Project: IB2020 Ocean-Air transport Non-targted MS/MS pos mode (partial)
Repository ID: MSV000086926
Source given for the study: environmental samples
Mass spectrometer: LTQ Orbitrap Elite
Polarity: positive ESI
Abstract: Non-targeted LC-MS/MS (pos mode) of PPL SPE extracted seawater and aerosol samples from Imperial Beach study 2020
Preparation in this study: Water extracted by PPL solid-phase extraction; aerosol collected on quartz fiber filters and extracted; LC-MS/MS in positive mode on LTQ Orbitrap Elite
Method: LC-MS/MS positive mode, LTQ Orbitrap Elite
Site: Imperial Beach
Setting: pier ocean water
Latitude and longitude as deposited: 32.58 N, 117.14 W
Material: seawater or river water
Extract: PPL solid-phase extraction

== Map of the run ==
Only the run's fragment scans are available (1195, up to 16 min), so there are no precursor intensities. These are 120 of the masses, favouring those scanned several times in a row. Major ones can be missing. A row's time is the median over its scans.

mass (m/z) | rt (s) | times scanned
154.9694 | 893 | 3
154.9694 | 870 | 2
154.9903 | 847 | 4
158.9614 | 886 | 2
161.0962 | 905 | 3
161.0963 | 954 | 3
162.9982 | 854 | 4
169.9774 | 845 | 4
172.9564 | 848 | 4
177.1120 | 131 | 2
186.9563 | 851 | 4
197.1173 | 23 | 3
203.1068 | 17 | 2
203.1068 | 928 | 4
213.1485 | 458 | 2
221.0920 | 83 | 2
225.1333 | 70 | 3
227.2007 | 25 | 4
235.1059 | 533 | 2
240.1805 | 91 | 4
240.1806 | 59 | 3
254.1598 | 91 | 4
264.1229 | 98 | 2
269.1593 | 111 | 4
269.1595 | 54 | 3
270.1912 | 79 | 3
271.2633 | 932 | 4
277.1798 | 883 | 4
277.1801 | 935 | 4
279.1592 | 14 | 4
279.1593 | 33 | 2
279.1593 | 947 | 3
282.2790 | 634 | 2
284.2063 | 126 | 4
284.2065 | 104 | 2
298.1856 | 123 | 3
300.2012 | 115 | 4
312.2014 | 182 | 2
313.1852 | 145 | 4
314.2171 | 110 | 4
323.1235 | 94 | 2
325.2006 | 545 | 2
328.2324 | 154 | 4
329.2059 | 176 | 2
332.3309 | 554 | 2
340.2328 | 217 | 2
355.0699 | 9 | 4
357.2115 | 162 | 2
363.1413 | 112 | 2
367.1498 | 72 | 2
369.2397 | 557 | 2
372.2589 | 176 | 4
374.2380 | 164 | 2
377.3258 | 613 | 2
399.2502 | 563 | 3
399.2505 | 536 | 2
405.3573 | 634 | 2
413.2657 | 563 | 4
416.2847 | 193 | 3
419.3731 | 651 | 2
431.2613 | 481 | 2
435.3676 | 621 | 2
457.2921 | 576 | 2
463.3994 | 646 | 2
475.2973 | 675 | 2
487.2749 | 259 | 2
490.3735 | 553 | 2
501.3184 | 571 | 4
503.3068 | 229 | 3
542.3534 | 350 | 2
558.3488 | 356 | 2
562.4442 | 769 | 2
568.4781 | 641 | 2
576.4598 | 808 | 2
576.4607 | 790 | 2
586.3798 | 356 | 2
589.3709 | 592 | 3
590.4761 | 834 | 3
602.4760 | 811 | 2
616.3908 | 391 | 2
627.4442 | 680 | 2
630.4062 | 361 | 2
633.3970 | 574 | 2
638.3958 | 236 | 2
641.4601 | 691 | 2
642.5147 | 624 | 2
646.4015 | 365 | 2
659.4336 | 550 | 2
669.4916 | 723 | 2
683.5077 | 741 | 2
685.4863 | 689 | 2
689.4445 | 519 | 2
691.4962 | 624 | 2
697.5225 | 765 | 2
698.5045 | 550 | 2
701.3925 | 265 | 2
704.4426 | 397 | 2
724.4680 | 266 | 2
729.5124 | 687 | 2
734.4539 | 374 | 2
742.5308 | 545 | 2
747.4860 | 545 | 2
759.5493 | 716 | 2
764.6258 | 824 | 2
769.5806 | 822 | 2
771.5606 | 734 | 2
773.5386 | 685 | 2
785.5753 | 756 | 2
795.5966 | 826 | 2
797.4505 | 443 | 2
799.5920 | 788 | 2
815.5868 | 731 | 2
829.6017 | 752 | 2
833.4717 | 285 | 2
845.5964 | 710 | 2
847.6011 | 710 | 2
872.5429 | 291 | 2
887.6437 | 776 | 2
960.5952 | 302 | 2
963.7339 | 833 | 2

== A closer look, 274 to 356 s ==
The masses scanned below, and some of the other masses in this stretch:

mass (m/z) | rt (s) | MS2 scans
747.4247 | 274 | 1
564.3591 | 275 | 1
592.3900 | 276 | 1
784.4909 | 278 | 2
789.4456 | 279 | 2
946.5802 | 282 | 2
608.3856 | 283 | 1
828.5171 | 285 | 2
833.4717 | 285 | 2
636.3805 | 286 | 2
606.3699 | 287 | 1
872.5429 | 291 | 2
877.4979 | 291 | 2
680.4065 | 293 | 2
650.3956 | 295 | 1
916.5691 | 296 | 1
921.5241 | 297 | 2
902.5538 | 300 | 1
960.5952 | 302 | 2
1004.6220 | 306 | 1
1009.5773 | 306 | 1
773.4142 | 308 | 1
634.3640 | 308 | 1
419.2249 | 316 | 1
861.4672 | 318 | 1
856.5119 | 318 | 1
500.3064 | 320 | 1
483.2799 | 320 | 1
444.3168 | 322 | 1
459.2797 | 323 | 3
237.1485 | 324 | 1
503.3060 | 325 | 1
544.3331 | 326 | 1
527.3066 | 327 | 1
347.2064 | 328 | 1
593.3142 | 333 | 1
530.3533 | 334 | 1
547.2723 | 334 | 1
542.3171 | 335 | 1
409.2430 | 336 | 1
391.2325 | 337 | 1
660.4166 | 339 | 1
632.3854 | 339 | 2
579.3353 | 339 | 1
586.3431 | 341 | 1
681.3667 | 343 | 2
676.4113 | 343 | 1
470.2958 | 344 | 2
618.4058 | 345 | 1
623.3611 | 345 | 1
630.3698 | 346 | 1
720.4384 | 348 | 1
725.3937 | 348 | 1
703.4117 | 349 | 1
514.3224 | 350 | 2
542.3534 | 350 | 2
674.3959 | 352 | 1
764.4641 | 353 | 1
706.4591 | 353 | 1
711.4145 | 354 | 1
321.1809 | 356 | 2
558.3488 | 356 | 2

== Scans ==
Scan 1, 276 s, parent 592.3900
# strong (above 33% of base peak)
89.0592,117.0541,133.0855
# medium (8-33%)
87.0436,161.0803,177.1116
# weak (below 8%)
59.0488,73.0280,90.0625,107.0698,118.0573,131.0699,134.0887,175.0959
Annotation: [M+NH4]+ of C26H54O13; a weak lead is OCCOCCOCCOCCOCCOCCCCOCCOCCOCCOCCOCCOCCO or something close to it. (p = 0.51). Likely class: Organooxygen compounds.
Peaks:
  m/z 59.0488 C3H7O+
  m/z 73.0280 C3H5O2+
  m/z 87.0436 C4H7O2+
  m/z 89.0592 C4H9O2+
  m/z 107.0698 C4H11O3+
  m/z 117.0541 C5H9O3+
  m/z 131.0699 C6H11O3+
  m/z 161.0803 C7H13O4+
  m/z 175.0959 C8H15O4+
  m/z 177.1116 C8H17O4+

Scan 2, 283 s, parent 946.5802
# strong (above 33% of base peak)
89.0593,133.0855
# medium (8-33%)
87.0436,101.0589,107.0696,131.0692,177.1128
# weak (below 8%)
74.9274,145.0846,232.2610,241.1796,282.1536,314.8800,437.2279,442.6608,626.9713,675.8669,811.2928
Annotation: Ion C41H88NO22+, likely [M+NH4]+ of C41H84O22; structure open. (p = 0.72).
Peaks:
  m/z 87.0436 C4H7O2+
  m/z 89.0593 C4H9O2+
  m/z 101.0589 C5H9O2+
  m/z 107.0696 C4H11O3+
  m/z 131.0692 C6H11O3+
  m/z 145.0846 C7H13O3+
  m/z 241.1796 C14H25O3+
  m/z 282.1536 C11H24NO7+

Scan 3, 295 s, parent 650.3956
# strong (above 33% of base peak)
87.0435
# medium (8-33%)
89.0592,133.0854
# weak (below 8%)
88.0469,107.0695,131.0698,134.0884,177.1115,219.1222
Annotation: Likely CC(=O)OCCOCCOCCOCCOCCOCCOCCOCCOCCOCCOCCOCCOCCO (C28H56O15, [M+NH4]+). (p = 0.75). Likely class: Carboxylic acids and derivatives.
Candidates for C28H56O15 [M+NH4]+, with the chance of each:
  CC(=O)OCCOCCOCCOCCOCCOCCOCCOCCOCCOCCOCCOCCOCCO 0.75
  none of these 0.25
Peaks:
  m/z 87.0435 C4H7O2+
  m/z 89.0592 C4H9O2+
  m/z 131.0698 C6H11O3+
  m/z 177.1115 C8H17O4+

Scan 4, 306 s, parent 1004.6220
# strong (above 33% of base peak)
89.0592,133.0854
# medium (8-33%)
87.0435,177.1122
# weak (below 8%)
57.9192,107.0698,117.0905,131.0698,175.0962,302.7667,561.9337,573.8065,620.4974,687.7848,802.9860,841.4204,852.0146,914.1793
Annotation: Likely OCCOCCOCCOCCOCCOCCOCCOCCOCCOCCOCCOCCOCCOCCOCCOCCOCCOCCOCCOCCOCCOCCO (C44H90O23, [M+NH4]+). (p = 0.74). Likely class: Organooxygen compounds.
Candidates for C44H90O23 [M+NH4]+, with the chance of each:
  OCCOCCOCCOCCOCCOCCOCCOCCOCCOCCOCCOCCOCCOCCOCCOCCOCCOCCOCCOCCOCCOCCO 0.74
  none of these 0.26
Peaks:
  m/z 87.0435 C4H7O2+
  m/z 89.0592 C4H9O2+ (*CCOCCO)
  m/z 107.0698 C4H11O3+ (*OCCOCCO)
  m/z 117.0905 C6H13O2+
  m/z 131.0698 C6H11O3+
  m/z 177.1122 C8H17O4+ (*CCOCCOCCOCCO)

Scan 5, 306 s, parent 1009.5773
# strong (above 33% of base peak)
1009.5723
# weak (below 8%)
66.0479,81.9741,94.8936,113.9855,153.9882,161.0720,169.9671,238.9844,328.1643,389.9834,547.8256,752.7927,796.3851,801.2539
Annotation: Elutes with scan 4, and together they fit one molecule, C44H90O23, as [M+NH4]+ there and [M+Na]+ here. That would make the ion C44H90NaO23+.

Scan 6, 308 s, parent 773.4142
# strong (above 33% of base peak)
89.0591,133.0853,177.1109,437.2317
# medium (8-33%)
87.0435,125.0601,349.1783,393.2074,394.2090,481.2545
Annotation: Ion C33H66NaO18+, likely [M+Na]+ of C33H66O18; structure open. Another ion of the same compound would help confirm this. (p = 0.80).
Peaks:
  m/z 87.0435 C4H7O2+
  m/z 89.0591 C4H9O2+
  m/z 177.1109 C8H17O4+
  m/z 349.1783 C23H25O3+
  m/z 393.2074 C16H34NaO9+

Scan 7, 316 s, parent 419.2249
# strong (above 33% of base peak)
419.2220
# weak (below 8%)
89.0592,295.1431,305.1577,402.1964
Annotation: The ion is C18H36NaO9+. Another ion of the same compound would help confirm this.

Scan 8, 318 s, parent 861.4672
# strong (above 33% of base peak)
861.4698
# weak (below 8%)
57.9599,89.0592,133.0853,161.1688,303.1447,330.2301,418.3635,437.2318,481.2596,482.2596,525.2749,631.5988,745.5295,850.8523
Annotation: By mass alone: 89.0592 C4H9O2+. Possible markers: 89.0592 (polyethylene glycol unit).

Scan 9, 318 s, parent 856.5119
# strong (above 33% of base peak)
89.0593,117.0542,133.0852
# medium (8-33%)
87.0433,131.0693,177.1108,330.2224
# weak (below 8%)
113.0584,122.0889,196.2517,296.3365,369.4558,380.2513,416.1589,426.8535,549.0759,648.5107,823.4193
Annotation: Ion C37H78NO20+, likely [M+NH4]+ of C37H74O20; structure open. (p = 0.76). Likely class: Carboxylic acids and derivatives.
Candidates for C37H74O20 [M+NH4]+, with the chance of each:
  COC(=O)COCCOCCOCCOCCOCCOCCOCCOCCOCCOCCOCCOCCOCCOCCOCCOCCOCCO 0.51
  O=C(O)CCOCCOCCOCCOCCOCCOCCOCCOCCOCCOCCOCCOCCOCCOCCOCCOCCOCCO 0.07
  none of these 0.42
Peaks:
  m/z 87.0433 C4H7O2+
  m/z 89.0593 C4H9O2+
  m/z 113.0584 C6H9O2+
  m/z 117.0542 C5H9O3+
  m/z 131.0693 C6H11O3+
  m/z 177.1108 C8H17O4+

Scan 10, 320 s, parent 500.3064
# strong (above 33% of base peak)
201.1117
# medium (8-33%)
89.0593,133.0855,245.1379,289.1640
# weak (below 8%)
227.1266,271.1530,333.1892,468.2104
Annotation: Ion C22H46NO11+, likely [M+NH4]+ of C22H42O11; structure open. (p = 0.88).
Peaks:
  m/z 89.0593 C4H9O2+
  m/z 201.1117 C10H17O4+
  m/z 245.1379 C12H21O5+

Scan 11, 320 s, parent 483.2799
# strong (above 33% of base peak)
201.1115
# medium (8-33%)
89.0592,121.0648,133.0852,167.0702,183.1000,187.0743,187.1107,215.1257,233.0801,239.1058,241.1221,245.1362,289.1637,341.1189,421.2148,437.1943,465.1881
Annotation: Comes out with scan 10, and the two masses fit one molecule, C22H42O11, as [M+NH4]+ there and [M+H]+ here. So this ion is probably C22H43O11+.
Peaks:
  m/z 89.0592 C4H9O2+
  m/z 121.0648 C8H9O+
  m/z 167.0702 C9H11O3+
  m/z 183.1000 C10H15O3+
  m/z 187.0743 C12H11O2+
  m/z 187.1107 C13H15O+
  m/z 201.1115 C10H17O4+
  m/z 233.0801 C13H13O4+
  m/z 239.1058 C16H15O2+
  m/z 241.1221 C16H17O2+
  m/z 289.1637 C14H25O6+

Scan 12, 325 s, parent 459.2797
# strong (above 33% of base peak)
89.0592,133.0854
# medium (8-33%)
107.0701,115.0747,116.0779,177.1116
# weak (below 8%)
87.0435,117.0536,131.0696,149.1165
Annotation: Likely decaethylene glycol, OCCOCCOCCOCCOCCOCCOCCOCCOCCOCCO or a close isomer (C20H42O11, [M+H]+). (p = 0.86). Likely class: Organooxygen compounds.
Candidates for C20H42O11 [M+H]+, with the chance of each:
  decaethylene glycol, OCCOCCOCCOCCOCCOCCOCCOCCOCCOCCO 0.44
  none of these 0.56
Peaks:
  m/z 87.0435 C4H7O2+
  m/z 89.0592 C4H9O2+
  m/z 107.0701 C4H11O3+
  m/z 115.0747 C6H11O2+
  m/z 177.1116 C8H17O4+

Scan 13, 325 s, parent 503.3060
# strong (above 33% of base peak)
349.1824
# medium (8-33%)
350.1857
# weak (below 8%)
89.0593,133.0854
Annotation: The ion is C22H47O12+. A better scan would help confirm this.

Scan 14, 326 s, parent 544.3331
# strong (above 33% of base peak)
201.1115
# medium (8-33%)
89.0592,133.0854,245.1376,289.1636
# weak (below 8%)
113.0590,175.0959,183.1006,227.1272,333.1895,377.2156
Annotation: [M+NH4]+ of C24H46O12; best candidate, uncertain: O=C(CCCCCCC(=O)OCCOCCOCCOCCO)OCCOCCOCCOCCO. (p = 0.61). Likely class: Fatty Acyls.
Candidates for C24H46O12 [M+NH4]+, with the chance of each:
  O=C(CCCCCCC(=O)OCCOCCOCCOCCO)OCCOCCOCCOCCO 0.61
  none of these 0.39
Peaks:
  m/z 89.0592 C4H9O2+
  m/z 201.1115 C10H17O4+
  m/z 245.1376 C12H21O5+
  m/z 289.1636 C14H25O6+

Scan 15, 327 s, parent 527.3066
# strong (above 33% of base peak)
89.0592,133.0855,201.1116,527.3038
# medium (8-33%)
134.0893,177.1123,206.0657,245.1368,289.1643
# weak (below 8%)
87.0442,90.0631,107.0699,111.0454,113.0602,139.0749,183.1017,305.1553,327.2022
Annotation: Appears at about the same time as scan 14, and the two masses fit one molecule, C24H46O12, as [M+NH4]+ there and [M+H]+ here. [M+H]+ of C24H46O12; best candidate, uncertain: O=C(CCCCCCC(=O)OCCOCCOCCOCCO)OCCOCCOCCOCCO. (p = 0.69).
Candidates for C24H46O12 [M+H]+, with the chance of each:
  O=C(CCCCCCC(=O)OCCOCCOCCOCCO)OCCOCCOCCOCCO 0.69
  none of these 0.31
Peaks:
  m/z 87.0442 C4H7O2+
  m/z 89.0592 C4H9O2+
  m/z 107.0699 C4H11O3+
  m/z 113.0602 C6H9O2+
  m/z 139.0749 C8H11O2+
  m/z 177.1123 C8H17O4+
  m/z 183.1017 C10H15O3+
  m/z 201.1116 C10H17O4+
  m/z 245.1368 C12H21O5+
  m/z 289.1643 C14H25O6+
  m/z 527.3038 C24H47O12+ precursor

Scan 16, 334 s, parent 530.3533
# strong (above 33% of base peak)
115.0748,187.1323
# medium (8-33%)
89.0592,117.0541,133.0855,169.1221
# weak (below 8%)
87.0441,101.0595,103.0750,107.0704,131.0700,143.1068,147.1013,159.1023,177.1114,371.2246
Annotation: Ion C24H52NO11+, likely [M+NH4]+ of C24H48O11; structure open. (p = 0.89). Likely class: Fatty Acyls. A better scan would help confirm this.
Candidates for C24H48O11 [M+NH4]+, with the chance of each:
  O=C(CCCCCCCO)OCCOCCOCCOCCOCCOCCOCCOCCO (in silico) 0.16
  none of these 0.84
Peaks:
  m/z 89.0592 C4H9O2+
  m/z 103.0750 C5H11O2+
  m/z 115.0748 C6H11O2+
  m/z 117.0541 C5H9O3+
  m/z 143.1068 C8H15O2+
  m/z 169.1221 C10H17O2+
  m/z 177.1114 C8H17O4+
  m/z 187.1323 C10H19O3+

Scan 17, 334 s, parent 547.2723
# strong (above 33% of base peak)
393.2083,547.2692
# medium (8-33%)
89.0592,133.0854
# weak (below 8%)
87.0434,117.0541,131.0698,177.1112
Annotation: Ion formula probably C24H44NaO12+. A better scan would help confirm this. (p = 0.74).
Peaks:
  m/z 89.0592 C4H9O2+
  m/z 117.0541 C5H9O3+
  m/z 393.2083 C16H34NaO9+
  m/z 547.2692 C24H44NaO12+ precursor

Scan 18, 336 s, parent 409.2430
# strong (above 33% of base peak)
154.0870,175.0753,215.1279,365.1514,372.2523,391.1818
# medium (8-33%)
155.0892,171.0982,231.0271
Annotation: Ion formula probably C19H37O9+. Another ion of the same compound would help confirm this.

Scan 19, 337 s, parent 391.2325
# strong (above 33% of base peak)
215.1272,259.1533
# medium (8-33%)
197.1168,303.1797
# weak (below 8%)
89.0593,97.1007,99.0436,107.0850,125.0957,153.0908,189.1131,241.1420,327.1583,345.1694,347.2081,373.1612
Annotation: Ion C19H35O8+, likely [M+H]+ of C19H34O8; structure open. (p = 0.79).
Candidates for C19H34O8 [M+H]+, with the chance of each:
  O=C1CCCCCCCC(=O)OCCOCCOCCOCCOCCO1 (in silico) 0.19
  none of these 0.81
Peaks:
  m/z 89.0593 C4H9O2+
  m/z 97.1007 C7H13+
  m/z 125.0957 C8H13O+
  m/z 197.1168 C11H17O3+
  m/z 215.1272 C11H19O4+
  m/z 241.1420 C13H21O4+
  m/z 259.1533 C13H23O5+
  m/z 303.1797 C15H27O6+ (loss of C4H8O2)

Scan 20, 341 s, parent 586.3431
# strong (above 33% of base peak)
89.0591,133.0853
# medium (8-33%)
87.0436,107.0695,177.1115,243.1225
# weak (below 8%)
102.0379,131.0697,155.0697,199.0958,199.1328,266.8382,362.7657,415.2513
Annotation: Ion C26H52NO13+, likely [M+NH4]+ of C26H48O13; structure open. (p = 0.78).
Peaks:
  m/z 87.0436 C4H7O2+
  m/z 89.0591 C4H9O2+
  m/z 107.0695 C4H11O3+
  m/z 131.0697 C6H11O3+
  m/z 177.1115 C8H17O4+
  m/z 199.0958 C10H15O4+
  m/z 243.1225 C12H19O5+
  m/z 415.2513 C18H39O10+

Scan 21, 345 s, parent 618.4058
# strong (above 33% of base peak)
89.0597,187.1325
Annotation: Ion C28H60NO13+, likely [M+NH4]+ of C28H56O13; structure open. (p = 0.92). Likely class: Fatty Acyls. A better scan would help confirm this.
Candidates for C28H56O13 [M+NH4]+, with the chance of each:
  O=C(CCCCCCCO)OCCOCCOCCOCCOCCOCCOCCOCCOCCOCCO (in silico) 0.14
  CCCCCC(O)CC(=O)OCCOCCOCCOCCOCCOCCOCCOCCOCCOCCO (in silico) 0.03
  none of these 0.83
Peaks:
  m/z 89.0597 C4H9O2+
  m/z 187.1325 C10H19O3+

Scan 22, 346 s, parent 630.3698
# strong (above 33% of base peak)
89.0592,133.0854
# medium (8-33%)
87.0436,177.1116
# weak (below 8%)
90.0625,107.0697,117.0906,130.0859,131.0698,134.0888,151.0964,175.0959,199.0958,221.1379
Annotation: Ion formula probably C28H56NO14+. (p = 0.64).
Peaks:
  m/z 87.0436 C4H7O2+
  m/z 89.0592 C4H9O2+
  m/z 107.0697 C4H11O3+
  m/z 131.0698 C6H11O3+
  m/z 175.0959 C8H15O4+
  m/z 177.1116 C8H17O4+
  m/z 199.0958 C10H15O4+

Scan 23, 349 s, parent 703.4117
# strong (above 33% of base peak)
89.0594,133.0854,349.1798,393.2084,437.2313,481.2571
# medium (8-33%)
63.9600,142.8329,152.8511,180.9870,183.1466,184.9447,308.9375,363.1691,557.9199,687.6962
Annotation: The ion is C32H63O16+. A better scan would help confirm this.

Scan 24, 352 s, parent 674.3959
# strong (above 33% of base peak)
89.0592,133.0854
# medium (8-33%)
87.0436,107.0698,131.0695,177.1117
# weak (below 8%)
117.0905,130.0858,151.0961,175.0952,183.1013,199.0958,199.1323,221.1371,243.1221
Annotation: Candidate ion formulas, none certain: C30H60NO15+ 0.71. Top candidate: [M+NH4]+ of C30H56O15. Under C30H60NO15+: assigned ions: 199.1323 C11H19O3+, 199.0958 C10H15O4+, 177.1117 C8H17O4+, 175.0952 C8H15O4+, 131.0695 C6H11O3+, 117.0905 C6H13O2+, 107.0698 C4H11O3+, 89.0592 C4H9O2+, 87.0436 C4H7O2+.

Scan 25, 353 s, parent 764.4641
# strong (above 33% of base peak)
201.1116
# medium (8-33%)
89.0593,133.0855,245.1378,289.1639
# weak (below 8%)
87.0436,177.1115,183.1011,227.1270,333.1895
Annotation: Ion C34H70NO17+, likely [M+NH4]+ of C34H66O17; structure open. (p = 0.83).
Candidates for C34H66O17 [M+NH4]+, with the chance of each:
  O=C(O)CCCCCCC(=O)OCCOCCOCCOCCOCCOCCOCCOCCOCCOCCOCCOCCOCCO (in silico) 0.15
  none of these 0.85
Peaks:
  m/z 89.0593 C4H9O2+
  m/z 183.1011 C10H15O3+
  m/z 201.1116 C10H17O4+
  m/z 227.1270 C12H19O4+
  m/z 245.1378 C12H21O5+
  m/z 289.1639 C14H25O6+
  m/z 333.1895 C16H29O7+

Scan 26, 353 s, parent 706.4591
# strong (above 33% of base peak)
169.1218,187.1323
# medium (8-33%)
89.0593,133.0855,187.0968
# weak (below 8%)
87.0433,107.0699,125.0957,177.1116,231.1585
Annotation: Ion C32H68NO15+, likely [M+NH4]+ of C32H64O15; structure open. (p = 0.89). Likely class: Fatty Acyls.
Candidates for C32H64O15 [M+NH4]+, with the chance of each:
  O=C(CCCCCCCO)OCCOCCOCCOCCOCCOCCOCCOCCOCCOCCOCCOCCO (in silico) 0.19
  none of these 0.81
Peaks:
  m/z 89.0593 C4H9O2+
  m/z 125.0957 C8H13O+
  m/z 169.1218 C10H17O2+
  m/z 177.1116 C8H17O4+
  m/z 187.1323 C10H19O3+

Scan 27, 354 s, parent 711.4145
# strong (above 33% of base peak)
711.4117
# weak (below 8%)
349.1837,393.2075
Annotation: Comes out with scan 26, and together they fit one molecule, C32H64O15, as [M+NH4]+ there and [M+Na]+ here. So this ion is probably C32H64NaO15+.
Peaks:
  m/z 349.1837 C16H29O8+
  m/z 393.2075 C16H34NaO9+
  m/z 711.4117 C32H64NaO15+ precursor

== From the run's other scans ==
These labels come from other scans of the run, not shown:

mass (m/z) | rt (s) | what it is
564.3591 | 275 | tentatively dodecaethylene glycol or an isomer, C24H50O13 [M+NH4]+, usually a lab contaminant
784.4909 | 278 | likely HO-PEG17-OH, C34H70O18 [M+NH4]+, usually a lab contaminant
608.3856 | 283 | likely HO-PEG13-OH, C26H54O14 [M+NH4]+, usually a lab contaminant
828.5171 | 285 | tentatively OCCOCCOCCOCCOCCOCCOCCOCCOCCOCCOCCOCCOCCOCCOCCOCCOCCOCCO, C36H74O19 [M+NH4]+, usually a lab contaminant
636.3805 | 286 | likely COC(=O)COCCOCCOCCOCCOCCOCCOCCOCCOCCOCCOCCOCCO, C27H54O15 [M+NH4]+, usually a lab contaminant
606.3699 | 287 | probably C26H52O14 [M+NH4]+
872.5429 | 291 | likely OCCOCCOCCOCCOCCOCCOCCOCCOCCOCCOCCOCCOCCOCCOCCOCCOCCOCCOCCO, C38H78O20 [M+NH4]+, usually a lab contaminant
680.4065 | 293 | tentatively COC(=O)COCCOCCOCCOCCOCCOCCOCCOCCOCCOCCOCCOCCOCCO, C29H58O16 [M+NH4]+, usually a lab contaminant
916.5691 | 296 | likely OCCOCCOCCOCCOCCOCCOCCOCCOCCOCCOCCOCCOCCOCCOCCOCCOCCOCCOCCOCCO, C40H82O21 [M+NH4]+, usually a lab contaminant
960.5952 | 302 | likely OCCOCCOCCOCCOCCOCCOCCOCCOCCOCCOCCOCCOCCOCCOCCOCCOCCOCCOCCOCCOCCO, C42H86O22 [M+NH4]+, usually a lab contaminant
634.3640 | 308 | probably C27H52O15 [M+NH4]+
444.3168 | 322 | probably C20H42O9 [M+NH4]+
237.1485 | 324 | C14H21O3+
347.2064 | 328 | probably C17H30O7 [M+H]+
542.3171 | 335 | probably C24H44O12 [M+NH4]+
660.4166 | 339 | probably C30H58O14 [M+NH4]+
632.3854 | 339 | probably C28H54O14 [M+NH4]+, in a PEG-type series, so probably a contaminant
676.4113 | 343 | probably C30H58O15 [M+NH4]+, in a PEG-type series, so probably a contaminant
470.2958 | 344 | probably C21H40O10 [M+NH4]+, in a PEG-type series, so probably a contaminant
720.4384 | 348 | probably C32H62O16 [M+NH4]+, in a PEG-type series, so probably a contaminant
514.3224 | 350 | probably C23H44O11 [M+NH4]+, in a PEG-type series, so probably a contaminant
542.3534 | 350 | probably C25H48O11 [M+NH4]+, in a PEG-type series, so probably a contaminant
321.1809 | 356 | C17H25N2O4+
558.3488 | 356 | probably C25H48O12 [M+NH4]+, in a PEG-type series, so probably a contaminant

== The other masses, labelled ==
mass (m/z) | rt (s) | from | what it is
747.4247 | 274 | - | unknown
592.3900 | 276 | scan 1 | tentatively OCCOCCOCCOCCOCCOCCCCOCCOCCOCCOCCOCCOCCO or an isomer, C26H54O13 [M+NH4]+, usually a lab contaminant
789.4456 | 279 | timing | probably [M+Na]+ of the molecule that gives 784.4909 (likely HO-PEG17-OH), usually a lab contaminant
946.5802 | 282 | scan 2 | probably C41H84O22 [M+NH4]+
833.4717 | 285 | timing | probably [M+Na]+ of the molecule that gives 828.5171 (C36H74O19), usually a lab contaminant
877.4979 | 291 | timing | probably [M+Na]+ of the molecule that gives 872.5429 (C38H78O20), usually a lab contaminant
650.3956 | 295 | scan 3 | likely CC(=O)OCCOCCOCCOCCOCCOCCOCCOCCOCCOCCOCCOCCOCCO, C28H56O15 [M+NH4]+, usually a lab contaminant
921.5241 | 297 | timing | probably [M+Na]+ of the molecule that gives 916.5691 (C40H82O21), usually a lab contaminant
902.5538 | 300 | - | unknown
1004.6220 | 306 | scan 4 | likely OCCOCCOCCOCCOCCOCCOCCOCCOCCOCCOCCOCCOCCOCCOCCOCCOCCOCCOCCOCCOCCOCCO, C44H90O23 [M+NH4]+, usually a lab contaminant
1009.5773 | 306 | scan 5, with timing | probably [M+Na]+ of the molecule that gives 1004.6220 (C44H90O23), usually a lab contaminant
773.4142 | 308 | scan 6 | probably C33H66O18 [M+Na]+
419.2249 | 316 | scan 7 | probably C18H36NaO9+
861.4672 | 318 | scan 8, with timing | probably [M+Na]+ of the molecule that gives 856.5119 (C37H74O20)
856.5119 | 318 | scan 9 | probably C37H74O20 [M+NH4]+
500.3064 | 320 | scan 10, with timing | probably [M+NH4]+ of the molecule that gives 483.2799 (C22H42O11)
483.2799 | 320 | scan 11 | probably C22H42O11 [M+H]+
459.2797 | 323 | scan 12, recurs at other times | likely decaethylene glycol or an isomer, C20H42O11 [M+H]+, usually a lab contaminant (perhaps background, or a peak's tail)
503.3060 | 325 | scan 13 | probably C22H47O12+
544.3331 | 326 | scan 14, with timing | probably [M+NH4]+ of the molecule that gives 527.3066 (tentatively O=C(CCCCCCC(=O)OCCOCCOCCOCCO)OCCOCCOCCOCCO), usually a lab contaminant
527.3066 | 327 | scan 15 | tentatively O=C(CCCCCCC(=O)OCCOCCOCCOCCO)OCCOCCOCCOCCO, C24H46O12 [M+H]+, usually a lab contaminant
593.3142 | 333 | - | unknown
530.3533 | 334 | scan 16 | probably C24H48O11 [M+NH4]+
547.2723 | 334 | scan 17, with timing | probably [M+Na]+ of the molecule that gives 542.3171 (C24H44O12)
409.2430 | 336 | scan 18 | tentatively C19H37O9+
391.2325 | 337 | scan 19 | probably C19H34O8 [M+H]+
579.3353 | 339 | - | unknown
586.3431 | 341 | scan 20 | probably C26H48O13 [M+NH4]+
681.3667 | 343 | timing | probably [M+Na]+ of the molecule that gives 676.4113 (C30H58O15), in a PEG-type series, so probably a contaminant
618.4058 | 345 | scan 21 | probably C28H56O13 [M+NH4]+
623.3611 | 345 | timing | probably [M+Na]+ of the molecule that gives 618.4058 (C28H56O13)
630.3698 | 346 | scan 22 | tentatively C28H56NO14+
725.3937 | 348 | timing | probably [M+Na]+ of the molecule that gives 720.4384 (C32H62O16), in a PEG-type series, so probably a contaminant
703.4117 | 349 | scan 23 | probably C32H63O16+
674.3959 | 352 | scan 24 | unknown
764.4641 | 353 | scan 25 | probably C34H66O17 [M+NH4]+, in a PEG-type series, so probably a contaminant
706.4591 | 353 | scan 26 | probably C32H64O15 [M+NH4]+
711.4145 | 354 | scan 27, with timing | probably [M+Na]+ of the molecule that gives 706.4591 (C32H64O15)

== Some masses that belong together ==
- At 278 s, 2 masses probably come from one molecule, likely HO-PEG17-OH (C34H70O18), usually a lab contaminant: 784.4909 [M+NH4]+ and 789.4456 [M+Na]+.
- At 285 s, 2 masses probably come from one molecule, tentatively OCCOCCOCCOCCOCCOCCOCCOCCOCCOCCOCCOCCOCCOCCOCCOCCOCCOCCO (C36H74O19), usually a lab contaminant: 828.5171 [M+NH4]+ and 833.4717 [M+Na]+.
- At 291 s, 2 masses probably come from one molecule, likely OCCOCCOCCOCCOCCOCCOCCOCCOCCOCCOCCOCCOCCOCCOCCOCCOCCOCCOCCO (C38H78O20), usually a lab contaminant: 872.5429 [M+NH4]+ and 877.4979 [M+Na]+.
- At 296 s, 2 masses probably come from one molecule, likely OCCOCCOCCOCCOCCOCCOCCOCCOCCOCCOCCOCCOCCOCCOCCOCCOCCOCCOCCOCCO (C40H82O21), usually a lab contaminant: 916.5691 [M+NH4]+ and 921.5241 [M+Na]+.
- At 306 s, 2 masses probably come from one molecule, likely OCCOCCOCCOCCOCCOCCOCCOCCOCCOCCOCCOCCOCCOCCOCCOCCOCCOCCOCCOCCOCCOCCO (C44H90O23), usually a lab contaminant: 1004.6220 [M+NH4]+ and 1009.5773 [M+Na]+.
- At 318 s, 2 masses probably come from one molecule, C37H74O20: 856.5119 [M+NH4]+ and 861.4672 [M+Na]+.
- At 320 s, 2 masses probably come from one molecule, C22H42O11: 483.2799 [M+H]+ and 500.3064 [M+NH4]+.
- At 327 s, 2 masses probably come from one molecule, tentatively O=C(CCCCCCC(=O)OCCOCCOCCOCCO)OCCOCCOCCOCCO (C24H46O12), usually a lab contaminant: 527.3066 [M+H]+ and 544.3331 [M+NH4]+.
- At 335 s, 2 masses probably come from one molecule, C24H44O12: 542.3171 [M+NH4]+ and 547.2723 [M+Na]+.
- At 343 s, 2 masses probably come from one molecule, C30H58O15, in a PEG-type series, so probably a contaminant: 676.4113 [M+NH4]+ and 681.3667 [M+Na]+.
- At 345 s, 2 masses probably come from one molecule, C28H56O13: 618.4058 [M+NH4]+ and 623.3611 [M+Na]+.
- At 348 s, 2 masses probably come from one molecule, C32H62O16, in a PEG-type series, so probably a contaminant: 720.4384 [M+NH4]+ and 725.3937 [M+Na]+.
- At 353 s, 2 masses probably come from one molecule, C32H64O15: 706.4591 [M+NH4]+ and 711.4145 [M+Na]+.